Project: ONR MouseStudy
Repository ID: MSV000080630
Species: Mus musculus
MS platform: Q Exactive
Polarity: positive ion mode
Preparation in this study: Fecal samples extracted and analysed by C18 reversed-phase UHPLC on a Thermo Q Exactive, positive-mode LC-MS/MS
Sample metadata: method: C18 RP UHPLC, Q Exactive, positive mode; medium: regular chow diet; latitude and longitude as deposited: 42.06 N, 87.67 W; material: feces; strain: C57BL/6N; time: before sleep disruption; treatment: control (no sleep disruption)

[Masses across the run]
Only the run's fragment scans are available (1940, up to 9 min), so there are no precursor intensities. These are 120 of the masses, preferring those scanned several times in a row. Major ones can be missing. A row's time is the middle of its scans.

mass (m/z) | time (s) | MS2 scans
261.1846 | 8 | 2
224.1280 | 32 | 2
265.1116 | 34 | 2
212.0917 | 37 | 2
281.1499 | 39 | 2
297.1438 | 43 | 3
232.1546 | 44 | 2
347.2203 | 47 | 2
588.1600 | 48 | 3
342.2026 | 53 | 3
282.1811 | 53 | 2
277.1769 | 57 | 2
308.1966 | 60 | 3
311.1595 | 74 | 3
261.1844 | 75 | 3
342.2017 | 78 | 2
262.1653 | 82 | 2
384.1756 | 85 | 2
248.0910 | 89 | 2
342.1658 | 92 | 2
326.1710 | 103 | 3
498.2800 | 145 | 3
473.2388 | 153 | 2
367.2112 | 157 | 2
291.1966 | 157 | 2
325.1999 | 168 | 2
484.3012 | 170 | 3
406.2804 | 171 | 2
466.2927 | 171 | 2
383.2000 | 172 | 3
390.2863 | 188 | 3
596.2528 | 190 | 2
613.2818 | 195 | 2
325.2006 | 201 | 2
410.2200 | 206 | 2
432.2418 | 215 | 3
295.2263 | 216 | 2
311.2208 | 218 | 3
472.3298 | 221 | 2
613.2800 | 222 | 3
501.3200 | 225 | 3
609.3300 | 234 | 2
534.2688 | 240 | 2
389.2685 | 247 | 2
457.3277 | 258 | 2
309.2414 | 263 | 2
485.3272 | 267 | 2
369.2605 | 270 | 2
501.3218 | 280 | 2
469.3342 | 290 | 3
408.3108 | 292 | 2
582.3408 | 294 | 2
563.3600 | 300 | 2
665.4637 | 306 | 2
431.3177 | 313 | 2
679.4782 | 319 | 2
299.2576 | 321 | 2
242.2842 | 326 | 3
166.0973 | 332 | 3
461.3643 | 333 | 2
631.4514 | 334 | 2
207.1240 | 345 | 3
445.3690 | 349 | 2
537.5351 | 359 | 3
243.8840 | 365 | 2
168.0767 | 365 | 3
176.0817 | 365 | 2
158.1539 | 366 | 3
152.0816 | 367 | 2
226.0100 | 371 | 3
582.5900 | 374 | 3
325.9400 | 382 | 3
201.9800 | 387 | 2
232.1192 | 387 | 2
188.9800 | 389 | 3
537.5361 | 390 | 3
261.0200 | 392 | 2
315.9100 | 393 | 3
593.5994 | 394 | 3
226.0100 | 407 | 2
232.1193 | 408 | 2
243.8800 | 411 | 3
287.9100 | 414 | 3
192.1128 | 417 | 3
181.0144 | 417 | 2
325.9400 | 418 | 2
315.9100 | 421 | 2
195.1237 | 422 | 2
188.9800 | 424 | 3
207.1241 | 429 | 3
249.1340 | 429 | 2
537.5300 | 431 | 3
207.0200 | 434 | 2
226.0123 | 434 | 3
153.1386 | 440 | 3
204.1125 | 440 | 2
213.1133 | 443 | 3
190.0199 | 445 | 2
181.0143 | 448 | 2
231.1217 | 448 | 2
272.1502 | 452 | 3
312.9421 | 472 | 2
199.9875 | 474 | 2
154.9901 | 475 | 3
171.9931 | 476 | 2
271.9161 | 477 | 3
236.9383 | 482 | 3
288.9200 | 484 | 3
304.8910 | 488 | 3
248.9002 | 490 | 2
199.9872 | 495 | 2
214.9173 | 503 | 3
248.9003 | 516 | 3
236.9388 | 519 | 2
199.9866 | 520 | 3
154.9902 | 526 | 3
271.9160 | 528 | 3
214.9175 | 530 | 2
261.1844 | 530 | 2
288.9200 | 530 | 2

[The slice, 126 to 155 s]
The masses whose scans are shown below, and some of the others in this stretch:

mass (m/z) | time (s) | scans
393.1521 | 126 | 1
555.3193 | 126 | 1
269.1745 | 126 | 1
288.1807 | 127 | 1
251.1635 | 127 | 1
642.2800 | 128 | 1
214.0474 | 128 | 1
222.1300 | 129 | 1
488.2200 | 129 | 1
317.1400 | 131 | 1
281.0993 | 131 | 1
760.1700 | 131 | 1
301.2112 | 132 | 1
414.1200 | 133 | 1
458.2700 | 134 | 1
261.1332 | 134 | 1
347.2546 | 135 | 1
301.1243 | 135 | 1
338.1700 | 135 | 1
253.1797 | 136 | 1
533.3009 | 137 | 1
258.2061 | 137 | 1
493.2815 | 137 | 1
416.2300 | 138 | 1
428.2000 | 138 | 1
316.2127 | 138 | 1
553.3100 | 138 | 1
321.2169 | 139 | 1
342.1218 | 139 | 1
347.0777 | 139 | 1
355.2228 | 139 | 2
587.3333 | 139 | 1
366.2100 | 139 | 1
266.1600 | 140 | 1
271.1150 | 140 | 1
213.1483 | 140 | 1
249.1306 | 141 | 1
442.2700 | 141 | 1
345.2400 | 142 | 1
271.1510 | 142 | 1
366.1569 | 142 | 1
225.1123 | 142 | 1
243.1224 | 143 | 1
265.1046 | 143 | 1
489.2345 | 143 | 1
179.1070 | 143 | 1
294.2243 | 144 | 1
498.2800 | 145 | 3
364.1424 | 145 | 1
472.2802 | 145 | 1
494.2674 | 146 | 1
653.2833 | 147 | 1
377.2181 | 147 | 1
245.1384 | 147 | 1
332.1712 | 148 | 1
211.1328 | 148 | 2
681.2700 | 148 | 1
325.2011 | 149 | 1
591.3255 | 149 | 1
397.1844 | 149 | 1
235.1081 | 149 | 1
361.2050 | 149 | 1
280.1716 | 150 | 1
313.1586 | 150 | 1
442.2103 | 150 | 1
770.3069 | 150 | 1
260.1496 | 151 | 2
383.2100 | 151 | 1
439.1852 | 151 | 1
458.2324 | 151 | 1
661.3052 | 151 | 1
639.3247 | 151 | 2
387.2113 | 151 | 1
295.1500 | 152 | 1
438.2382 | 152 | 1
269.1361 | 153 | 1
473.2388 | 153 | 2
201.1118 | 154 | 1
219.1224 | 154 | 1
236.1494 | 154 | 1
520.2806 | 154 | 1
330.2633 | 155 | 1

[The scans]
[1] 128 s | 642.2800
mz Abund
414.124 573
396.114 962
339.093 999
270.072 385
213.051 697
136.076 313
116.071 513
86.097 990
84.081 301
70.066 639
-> Small ions: 116.071 C5H10NO2+, 86.097 C5H12N+, 84.081 C5H10N+, 70.066 C4H8N+. Often a marker: 84.081 (lysine or pipecolate immonium), 70.066 (proline immonium); isomers are possible.

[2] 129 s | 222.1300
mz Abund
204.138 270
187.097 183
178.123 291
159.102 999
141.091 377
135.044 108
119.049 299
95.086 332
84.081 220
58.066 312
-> Small ions: 95.086 C7H11+, 84.081 C5H10N+, 58.066 C3H8N+. Often a marker: 84.081 (lysine or pipecolate immonium); isomers are possible.

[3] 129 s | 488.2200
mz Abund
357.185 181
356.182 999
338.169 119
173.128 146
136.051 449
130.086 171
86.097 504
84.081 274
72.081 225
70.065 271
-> Small ions: 86.097 C5H12N+, 84.081 C5H10N+, 72.081 C4H10N+, 70.065 C4H8N+. Often a marker: 86.097 (leucine or isoleucine immonium), 84.081 (lysine or pipecolate immonium), 70.065 (proline immonium); isomers are possible.

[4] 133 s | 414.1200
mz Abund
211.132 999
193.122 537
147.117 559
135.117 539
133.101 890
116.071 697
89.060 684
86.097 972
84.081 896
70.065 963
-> Small ions: 147.117 C11H15+, 135.117 C10H15+, 116.071 C5H10NO2+, 89.060 C4H9O2+, 86.097 C5H12N+, 84.081 C5H10N+, 70.065 C4H8N+. Often a marker: 89.060 (polyethylene glycol unit), 86.097 (leucine or isoleucine immonium), 84.081 (lysine or pipecolate immonium); isomers are possible. Ranked ion formulas (unconfirmed): C18H24NO8S+ 0.21.

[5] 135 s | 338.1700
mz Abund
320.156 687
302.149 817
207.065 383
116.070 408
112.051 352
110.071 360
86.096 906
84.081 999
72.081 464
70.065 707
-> Ion formula probably C16H24N3O5+. This scan alone may not settle the call.
Annotated peaks:
  70.065 = C4H8N+
  72.081 = C4H10N+
  84.081 = C5H10N+
  86.096 = C5H12N+
  110.071 = C5H8N3+
  112.051 = C4H6N3O+
  116.070 = C5H10NO2+
  207.065 = C11H11O4+
  302.149 = C16H20N3O3+

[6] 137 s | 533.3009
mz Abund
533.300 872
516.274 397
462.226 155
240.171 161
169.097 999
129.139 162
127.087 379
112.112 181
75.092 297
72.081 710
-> Neutral losses: NH3 to 516.274. Ranked ion formulas (unconfirmed): C32H41N2O5+ 0.63. Under C32H41N2O5+: assigned ions: 516.274 C32H38NO5+, 462.226 C28H32NO5+, 169.097 C8H13N2O2+, 129.139 C7H17N2+, 127.087 C6H11N2O+, 112.112 C7H14N+, 75.092 C3H11N2+, 72.081 C4H10N+.

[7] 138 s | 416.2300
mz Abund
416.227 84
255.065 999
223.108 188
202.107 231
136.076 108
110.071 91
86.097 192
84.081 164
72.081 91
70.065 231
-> C21H30N5O4+; most likely C21H29N5O4 as [M+H]+. No structure assigned. This scan alone may not settle the call.
Annotated peaks:
  70.065 = C4H8N+
  72.081 = C4H10N+
  84.081 = C5H10N+
  86.097 = C5H12N+
  110.071 = C5H8N3+
  136.076 = C8H10NO+
  223.108 = C11H15N2O3+
  255.065 = C15H11O4+
  416.227 = precursor

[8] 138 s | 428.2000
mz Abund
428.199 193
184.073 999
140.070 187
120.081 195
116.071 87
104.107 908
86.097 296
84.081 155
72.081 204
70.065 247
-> Likely the lipid LPC 9:1;O2 (C17H34NO9P, [M+H]+).
Annotated peaks:
  70.065 = C4H8N+
  72.081 = C4H10N+
  84.081 = C5H10N+
  86.097 = C5H12N+
  104.107 = C5H14NO+
  116.071 = C5H10NO2+
  120.081 = C8H10N+
  140.070 = C7H10NO2+
  184.073 = C5H15NO4P+

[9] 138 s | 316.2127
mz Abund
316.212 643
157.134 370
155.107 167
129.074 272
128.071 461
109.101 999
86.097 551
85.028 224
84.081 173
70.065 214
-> Tentatively the lipid CAR 9:1;O (C16H29NO5, [M+H]+).
Annotated peaks:
  70.065 = C4H8N+
  84.081 = C5H10N+
  85.028 = C4H5O2+
  86.097 = C5H12N+
  109.101 = C8H13+
  128.071 = C6H10NO2+
  155.107 = C9H15O2+
  316.212 = precursor

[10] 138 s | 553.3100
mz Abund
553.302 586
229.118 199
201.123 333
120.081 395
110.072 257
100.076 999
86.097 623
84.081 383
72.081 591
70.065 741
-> Small ions: 120.081 C8H10N+, 86.097 C5H12N+, 84.081 C5H10N+, 72.081 C4H10N+, 70.065 C4H8N+. Often a marker: 120.081 (phenylalanine immonium), 86.097 (leucine or isoleucine immonium), 84.081 (lysine or pipecolate immonium); isomers are possible.

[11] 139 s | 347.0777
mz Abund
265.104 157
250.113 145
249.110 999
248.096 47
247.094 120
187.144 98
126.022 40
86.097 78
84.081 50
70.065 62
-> Ion formula probably C12H20NaO8S+. Another ion of the same compound would help confirm this.
Annotated peaks:
  249.110 = C12H18NaO4+
  265.104 = C12H18NaO5+

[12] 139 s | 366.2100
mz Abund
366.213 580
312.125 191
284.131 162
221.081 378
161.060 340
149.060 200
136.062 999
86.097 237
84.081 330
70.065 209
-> Small ions: 86.097 C5H12N+, 84.081 C5H10N+, 70.065 C4H8N+. Often a marker: 86.097 (leucine or isoleucine immonium), 84.081 (lysine or pipecolate immonium), 70.065 (proline immonium); isomers are possible.

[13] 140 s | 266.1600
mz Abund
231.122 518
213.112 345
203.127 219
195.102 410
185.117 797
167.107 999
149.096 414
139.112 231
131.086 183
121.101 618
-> [M+NH4]+ of C11H20O6; a weak lead is 2,3-dihydroxyundecanedioic acid, O=C(O)CCCCCCCC(O)C(O)C(=O)O or something close to it.
Structure candidates for C11H20O6 [M+NH4]+, most likely first:
  2,3-dihydroxyundecanedioic acid, O=C(O)CCCCCCCC(O)C(O)C(=O)O 23%
  not listed 77%
Annotated peaks:
  131.086 = C10H11+
  139.112 = C9H15O+
  149.096 = C10H13O+
  167.107 = C10H15O2+
  185.117 = C10H17O3+
  195.102 = C11H15O3+
  203.127 = C10H19O4+
  213.112 = C11H17O4+
  231.122 = C11H19O5+

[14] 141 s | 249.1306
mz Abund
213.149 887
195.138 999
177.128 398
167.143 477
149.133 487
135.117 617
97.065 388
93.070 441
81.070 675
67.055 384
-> Small ions: 149.133 C11H17+, 135.117 C10H15+, 93.070 C7H9+, 81.070 C6H9+, 67.055 C5H7+.

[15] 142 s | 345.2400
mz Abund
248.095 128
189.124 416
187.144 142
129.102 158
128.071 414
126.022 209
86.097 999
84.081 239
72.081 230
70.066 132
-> Ranked ion formulas (unconfirmed): C17H33N2O5+ 0.50. If right, neutral C17H32N2O5, [M+H]+. Under C17H33N2O5+: fragments: 189.124 C8H17N2O3+, 187.144 C9H19N2O2+, 129.102 C6H13N2O+, 128.071 C6H10NO2+, 86.097 C5H12N+, 84.081 C5H10N+, 72.081 C4H10N+, 70.066 C4H8N+.

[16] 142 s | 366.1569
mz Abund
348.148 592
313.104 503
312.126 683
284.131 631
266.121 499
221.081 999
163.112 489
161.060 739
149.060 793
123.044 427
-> Reads as metal adduct ion.

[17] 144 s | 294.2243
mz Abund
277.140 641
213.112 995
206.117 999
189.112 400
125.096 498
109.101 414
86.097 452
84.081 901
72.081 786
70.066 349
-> Small ions: 109.101 C8H13+, 86.097 C5H12N+, 84.081 C5H10N+, 72.081 C4H10N+, 70.066 C4H8N+. Often a marker: 86.097 (leucine or isoleucine immonium), 84.081 (lysine or pipecolate immonium), 70.066 (proline immonium); isomers are possible.

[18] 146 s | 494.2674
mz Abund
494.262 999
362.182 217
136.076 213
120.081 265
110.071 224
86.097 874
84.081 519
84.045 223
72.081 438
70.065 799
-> Small ions: 120.081 C8H10N+, 86.097 C5H12N+, 84.081 C5H10N+, 84.045 C4H6NO+, 72.081 C4H10N+, 70.065 C4H8N+. Often a marker: 120.081 (phenylalanine immonium), 86.097 (leucine or isoleucine immonium), 84.081 (lysine or pipecolate immonium); isomers are possible.

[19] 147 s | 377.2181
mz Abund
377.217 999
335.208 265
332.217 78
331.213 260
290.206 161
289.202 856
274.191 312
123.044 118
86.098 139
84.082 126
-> Neutral losses: C2H2O to 335.208, CH2O2 to 331.213. Ranked ion formulas (unconfirmed): C19H29N4O4+ 0.47.

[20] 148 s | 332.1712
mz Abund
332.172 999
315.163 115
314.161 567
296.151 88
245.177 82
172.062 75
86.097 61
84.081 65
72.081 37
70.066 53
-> Neutral losses: H2O to 314.161, 2 H2O to 296.151. Small ions: 86.097 C5H12N+, 84.081 C5H10N+, 72.081 C4H10N+, 70.066 C4H8N+.

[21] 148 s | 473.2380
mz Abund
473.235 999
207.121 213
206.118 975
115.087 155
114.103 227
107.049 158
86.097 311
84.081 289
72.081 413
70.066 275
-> Small ions: 115.087 C5H11N2O+, 86.097 C5H12N+, 84.081 C5H10N+, 72.081 C4H10N+, 70.066 C4H8N+. Often a marker: 86.097 (leucine or isoleucine immonium), 84.081 (lysine or pipecolate immonium), 70.066 (proline immonium); isomers are possible.

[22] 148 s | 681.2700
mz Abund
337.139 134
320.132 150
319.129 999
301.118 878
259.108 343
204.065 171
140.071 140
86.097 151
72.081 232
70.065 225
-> Small ions: 86.097 C5H12N+, 72.081 C4H10N+, 70.065 C4H8N+. Often a marker: 86.097 (leucine or isoleucine immonium), 70.065 (proline immonium); isomers are possible. Ranked ion formulas (unconfirmed): C28H45N2O17+ 0.10.

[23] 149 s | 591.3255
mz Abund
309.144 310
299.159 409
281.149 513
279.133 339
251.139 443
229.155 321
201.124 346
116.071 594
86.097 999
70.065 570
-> C26H47N4O11+; most likely C26H46N4O11 as [M+H]+. No structure assigned.
Annotated peaks:
  70.065 = C4H8N+
  86.097 = C5H12N+
  116.071 = C5H10NO2+
  201.124 = C9H17N2O3+
  229.155 = C11H21N2O3+
  251.139 = C13H19N2O3+
  279.133 = C14H19N2O4+
  281.149 = C14H21N2O4+
  299.159 = C14H23N2O5+
  309.144 = C15H21N2O5+

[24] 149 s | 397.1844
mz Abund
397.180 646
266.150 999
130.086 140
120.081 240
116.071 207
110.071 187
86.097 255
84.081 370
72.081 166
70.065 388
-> Small ions: 120.081 C8H10N+, 116.071 C5H10NO2+, 86.097 C5H12N+, 84.081 C5H10N+, 72.081 C4H10N+, 70.065 C4H8N+. Often a marker: 120.081 (phenylalanine immonium), 86.097 (leucine or isoleucine immonium), 84.081 (lysine or pipecolate immonium); isomers are possible.

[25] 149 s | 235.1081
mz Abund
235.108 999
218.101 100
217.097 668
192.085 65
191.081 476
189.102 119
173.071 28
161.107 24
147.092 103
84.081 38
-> [M+H]+ of C12H14N2O3; best candidate, uncertain: 4-(2-hydroxyethyl)-6,7-dimethyl-1H-quinoxaline-2,3-dione, Cc1cc2[nH]c(=O)c(=O)n(CCO)c2cc1C.
Structure candidates for C12H14N2O3 [M+H]+, most likely first:
  4-(2-hydroxyethyl)-6,7-dimethyl-1H-quinoxaline-2,3-dione, Cc1cc2[nH]c(=O)c(=O)n(CCO)c2cc1C 56%
  not listed 44%
Annotated peaks:
  84.081 = C5H10N+
  147.092 = C9H11N2+
  173.071 = C10H9N2O+
  189.102 = C11H13N2O+
  191.081 = C10H11N2O2+
  217.097 = C12H13N2O2+
  235.108 = precursor

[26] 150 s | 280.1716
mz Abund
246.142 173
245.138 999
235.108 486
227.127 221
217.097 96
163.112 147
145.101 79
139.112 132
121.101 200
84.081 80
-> Ion formula probably C19H22NO+. The call may need more than this one scan.

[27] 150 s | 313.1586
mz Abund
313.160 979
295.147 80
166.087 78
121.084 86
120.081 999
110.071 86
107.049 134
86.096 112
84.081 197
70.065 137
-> Small ions: 120.081 C8H10N+, 86.096 C5H12N+, 84.081 C5H10N+, 70.065 C4H8N+. Often a marker: 120.081 (phenylalanine immonium), 84.081 (lysine or pipecolate immonium); isomers are possible. Ranked ion formulas (unconfirmed): C15H25N2O3S+ 0.44. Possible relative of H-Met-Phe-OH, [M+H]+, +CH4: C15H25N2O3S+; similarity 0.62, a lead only.

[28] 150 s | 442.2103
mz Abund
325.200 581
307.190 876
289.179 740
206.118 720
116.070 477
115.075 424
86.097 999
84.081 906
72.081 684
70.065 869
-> Small ions: 116.070 C5H10NO2+, 86.097 C5H12N+, 84.081 C5H10N+, 72.081 C4H10N+, 70.065 C4H8N+. Often a marker: 86.097 (leucine or isoleucine immonium), 84.081 (lysine or pipecolate immonium), 70.065 (proline immonium); isomers are possible.

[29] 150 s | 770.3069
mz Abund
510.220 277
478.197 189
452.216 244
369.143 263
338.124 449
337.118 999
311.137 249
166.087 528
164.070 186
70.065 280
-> Small ions: 70.065 C4H8N+. Often a marker: 70.065 (proline immonium); isomers are possible.

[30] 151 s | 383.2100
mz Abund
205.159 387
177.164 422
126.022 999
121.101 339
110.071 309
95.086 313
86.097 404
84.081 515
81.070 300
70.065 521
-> Small ions: 95.086 C7H11+, 86.097 C5H12N+, 84.081 C5H10N+, 81.070 C6H9+, 70.065 C4H8N+. Often a marker: 86.097 (leucine or isoleucine immonium), 84.081 (lysine or pipecolate immonium), 70.065 (proline immonium); isomers are possible.

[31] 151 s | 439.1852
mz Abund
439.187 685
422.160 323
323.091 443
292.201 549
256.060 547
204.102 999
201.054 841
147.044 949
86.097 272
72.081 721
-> C24H27N2O6+; most likely C24H26N2O6 as [M+H]+. No structure assigned.
Annotated peaks:
  72.081 = C4H10N+
  86.097 = C5H12N+
  147.044 = C9H7O2+
  201.054 = C12H9O3+
  204.102 = C12H14NO2+
  256.060 = C14H10NO4+
  323.091 = C19H15O5+
  422.160 = C24H24NO6+
  439.187 = precursor

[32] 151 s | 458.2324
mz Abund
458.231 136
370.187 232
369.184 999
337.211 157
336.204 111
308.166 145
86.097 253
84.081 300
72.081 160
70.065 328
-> Small ions: 86.097 C5H12N+, 84.081 C5H10N+, 72.081 C4H10N+, 70.065 C4H8N+. Often a marker: 86.097 (leucine or isoleucine immonium), 84.081 (lysine or pipecolate immonium), 70.065 (proline immonium); isomers are possible.

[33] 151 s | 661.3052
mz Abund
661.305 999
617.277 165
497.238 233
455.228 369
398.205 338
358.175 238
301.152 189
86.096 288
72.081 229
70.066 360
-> C30H46N4NaO11+; most likely C30H46N4O11 as [M+Na]+. No structure assigned.
Structure candidates for C30H46N4O11 [M+Na]+, most likely first:
  CC(C)CC(NC(=O)C(NCC(=O)C(O)C(O)C(O)CO)C(C)O)C(=O)NC(Cc1ccccc1)C(=O)N1CCCC1C(=O)O (in silico) 9%
  CC(C)CC(NC(=O)C1CCCN1C(=O)C(NCC(=O)C(O)C(O)C(O)CO)C(C)O)C(=O)NC(Cc1ccccc1)C(=O)O (in silico) 7%
  not listed 84%
Annotated peaks:
  70.066 = C4H8N+
  72.081 = C4H10N+
  86.096 = C5H12N+
  617.277 = C28H42N4NaO10+
  661.305 = precursor

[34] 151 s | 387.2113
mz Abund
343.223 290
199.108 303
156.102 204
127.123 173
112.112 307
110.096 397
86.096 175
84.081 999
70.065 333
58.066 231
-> Neutral losses: CO2 to 343.223. Small ions: 127.123 C7H15N2+, 112.112 C7H14N+, 110.096 C7H12N+, 86.096 C5H12N+, 84.081 C5H10N+, 70.065 C4H8N+, 58.066 C3H8N+. Often a marker: 86.096 (leucine or isoleucine immonium), 84.081 (lysine or pipecolate immonium), 70.065 (proline immonium); isomers are possible. Ranked ion formulas (unconfirmed): C18H31N2O7+ 0.16.

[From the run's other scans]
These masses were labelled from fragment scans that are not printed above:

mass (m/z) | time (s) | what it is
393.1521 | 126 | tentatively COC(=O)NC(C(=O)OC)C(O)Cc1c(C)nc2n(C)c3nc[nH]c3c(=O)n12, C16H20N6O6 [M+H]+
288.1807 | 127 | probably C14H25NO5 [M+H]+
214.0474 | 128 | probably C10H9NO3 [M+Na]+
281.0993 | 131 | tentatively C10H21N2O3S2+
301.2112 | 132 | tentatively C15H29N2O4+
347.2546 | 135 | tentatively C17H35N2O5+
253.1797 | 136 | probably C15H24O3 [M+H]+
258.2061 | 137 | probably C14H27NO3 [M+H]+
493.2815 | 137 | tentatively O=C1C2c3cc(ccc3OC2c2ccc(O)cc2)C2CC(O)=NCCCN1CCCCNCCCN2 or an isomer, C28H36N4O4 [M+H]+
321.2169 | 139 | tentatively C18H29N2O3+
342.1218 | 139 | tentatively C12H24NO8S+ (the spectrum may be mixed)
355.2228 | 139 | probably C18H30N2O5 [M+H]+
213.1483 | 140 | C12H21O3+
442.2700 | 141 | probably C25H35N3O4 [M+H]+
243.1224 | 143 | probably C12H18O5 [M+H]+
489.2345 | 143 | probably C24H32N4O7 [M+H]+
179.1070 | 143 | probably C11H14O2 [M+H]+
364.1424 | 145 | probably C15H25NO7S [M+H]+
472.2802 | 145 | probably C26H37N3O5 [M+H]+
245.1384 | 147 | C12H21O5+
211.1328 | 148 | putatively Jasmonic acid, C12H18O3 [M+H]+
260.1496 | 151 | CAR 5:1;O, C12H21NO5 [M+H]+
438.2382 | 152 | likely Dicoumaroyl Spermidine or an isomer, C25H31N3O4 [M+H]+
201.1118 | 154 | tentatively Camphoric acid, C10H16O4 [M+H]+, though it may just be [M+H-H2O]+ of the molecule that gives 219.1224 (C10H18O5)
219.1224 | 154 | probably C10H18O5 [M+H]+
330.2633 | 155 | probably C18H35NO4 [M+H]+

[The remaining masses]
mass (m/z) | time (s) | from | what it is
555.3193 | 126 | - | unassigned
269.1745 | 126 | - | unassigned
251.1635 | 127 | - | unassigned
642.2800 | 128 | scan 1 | unassigned
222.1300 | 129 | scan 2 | unassigned
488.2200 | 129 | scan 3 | unassigned
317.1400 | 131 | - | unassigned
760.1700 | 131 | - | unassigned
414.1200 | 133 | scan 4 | unassigned
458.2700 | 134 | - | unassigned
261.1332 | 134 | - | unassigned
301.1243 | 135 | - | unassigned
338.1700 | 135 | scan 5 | tentatively C16H24N3O5+
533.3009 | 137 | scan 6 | unassigned
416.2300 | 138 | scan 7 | probably C21H29N5O4 [M+H]+
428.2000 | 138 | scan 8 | likely LPC 9:1;O2, C17H34NO9P [M+H]+
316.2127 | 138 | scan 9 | tentatively CAR 9:1;O, C16H29NO5 [M+H]+
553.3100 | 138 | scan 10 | unassigned
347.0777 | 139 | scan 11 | tentatively C12H20NaO8S+
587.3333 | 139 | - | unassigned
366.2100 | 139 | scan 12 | unassigned
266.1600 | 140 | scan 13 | tentatively 2,3-dihydroxyundecanedioic acid or an isomer, C11H20O6 [M+NH4]+
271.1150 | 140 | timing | probably [M+Na]+ of the molecule that gives 266.1600 (tentatively 2,3-dihydroxyundecanedioic acid or an isomer)
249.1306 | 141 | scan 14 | unassigned
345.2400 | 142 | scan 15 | unassigned
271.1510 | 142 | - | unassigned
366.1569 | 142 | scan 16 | probably a metal adduct ion
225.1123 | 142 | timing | probably [M+H-H2O]+ of the molecule that gives 243.1224 (C12H18O5)
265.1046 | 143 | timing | probably [M+Na]+ of the molecule that gives 243.1224 (C12H18O5)
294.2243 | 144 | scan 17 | unassigned
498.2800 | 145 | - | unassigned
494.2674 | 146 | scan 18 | unassigned
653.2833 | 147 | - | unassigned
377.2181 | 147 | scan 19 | unassigned
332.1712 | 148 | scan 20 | unassigned
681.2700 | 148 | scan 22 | unassigned
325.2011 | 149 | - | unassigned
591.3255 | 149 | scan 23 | probably C26H46N4O11 [M+H]+
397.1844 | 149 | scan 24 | unassigned
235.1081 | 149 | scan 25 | tentatively 4-(2-hydroxyethyl)-6,7-dimethyl-1H-quinoxaline-2,3-dione, C12H14N2O3 [M+H]+
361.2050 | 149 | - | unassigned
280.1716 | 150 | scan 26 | tentatively C19H22NO+
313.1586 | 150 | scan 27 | unassigned
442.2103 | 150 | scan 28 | unassigned
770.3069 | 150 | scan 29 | unassigned
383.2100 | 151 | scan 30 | unassigned
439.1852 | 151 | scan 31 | probably C24H26N2O6 [M+H]+
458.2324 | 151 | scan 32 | unassigned
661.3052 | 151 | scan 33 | probably C30H46N4O11 [M+Na]+
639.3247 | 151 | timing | probably [M+H]+ of the molecule that gives 661.3052 (C30H46N4O11)
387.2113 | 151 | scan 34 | unassigned
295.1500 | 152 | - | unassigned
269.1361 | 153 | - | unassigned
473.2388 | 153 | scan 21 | unassigned
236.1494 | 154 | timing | probably [M+NH4]+ of the molecule that gives 219.1224 (C10H18O5)
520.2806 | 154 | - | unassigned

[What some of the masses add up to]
- At 140 s, 2 masses probably come from one molecule, tentatively 2,3-dihydroxyundecanedioic acid or an isomer (C11H20O6): 266.1600 [M+NH4]+ and 271.1150 [M+Na]+.
- At 143 s, 3 masses probably come from one molecule, C12H18O5: 243.1224 [M+H]+, 265.1046 [M+Na]+ and 225.1123 [M+H-H2O]+.
- At 151 s, 2 masses probably come from one molecule, C30H46N4O11: 661.3052 [M+Na]+ and 639.3247 [M+H]+.
- At 154 s, 2 masses probably come from one molecule, C10H18O5: 219.1224 [M+H]+ and 236.1494 [M+NH4]+.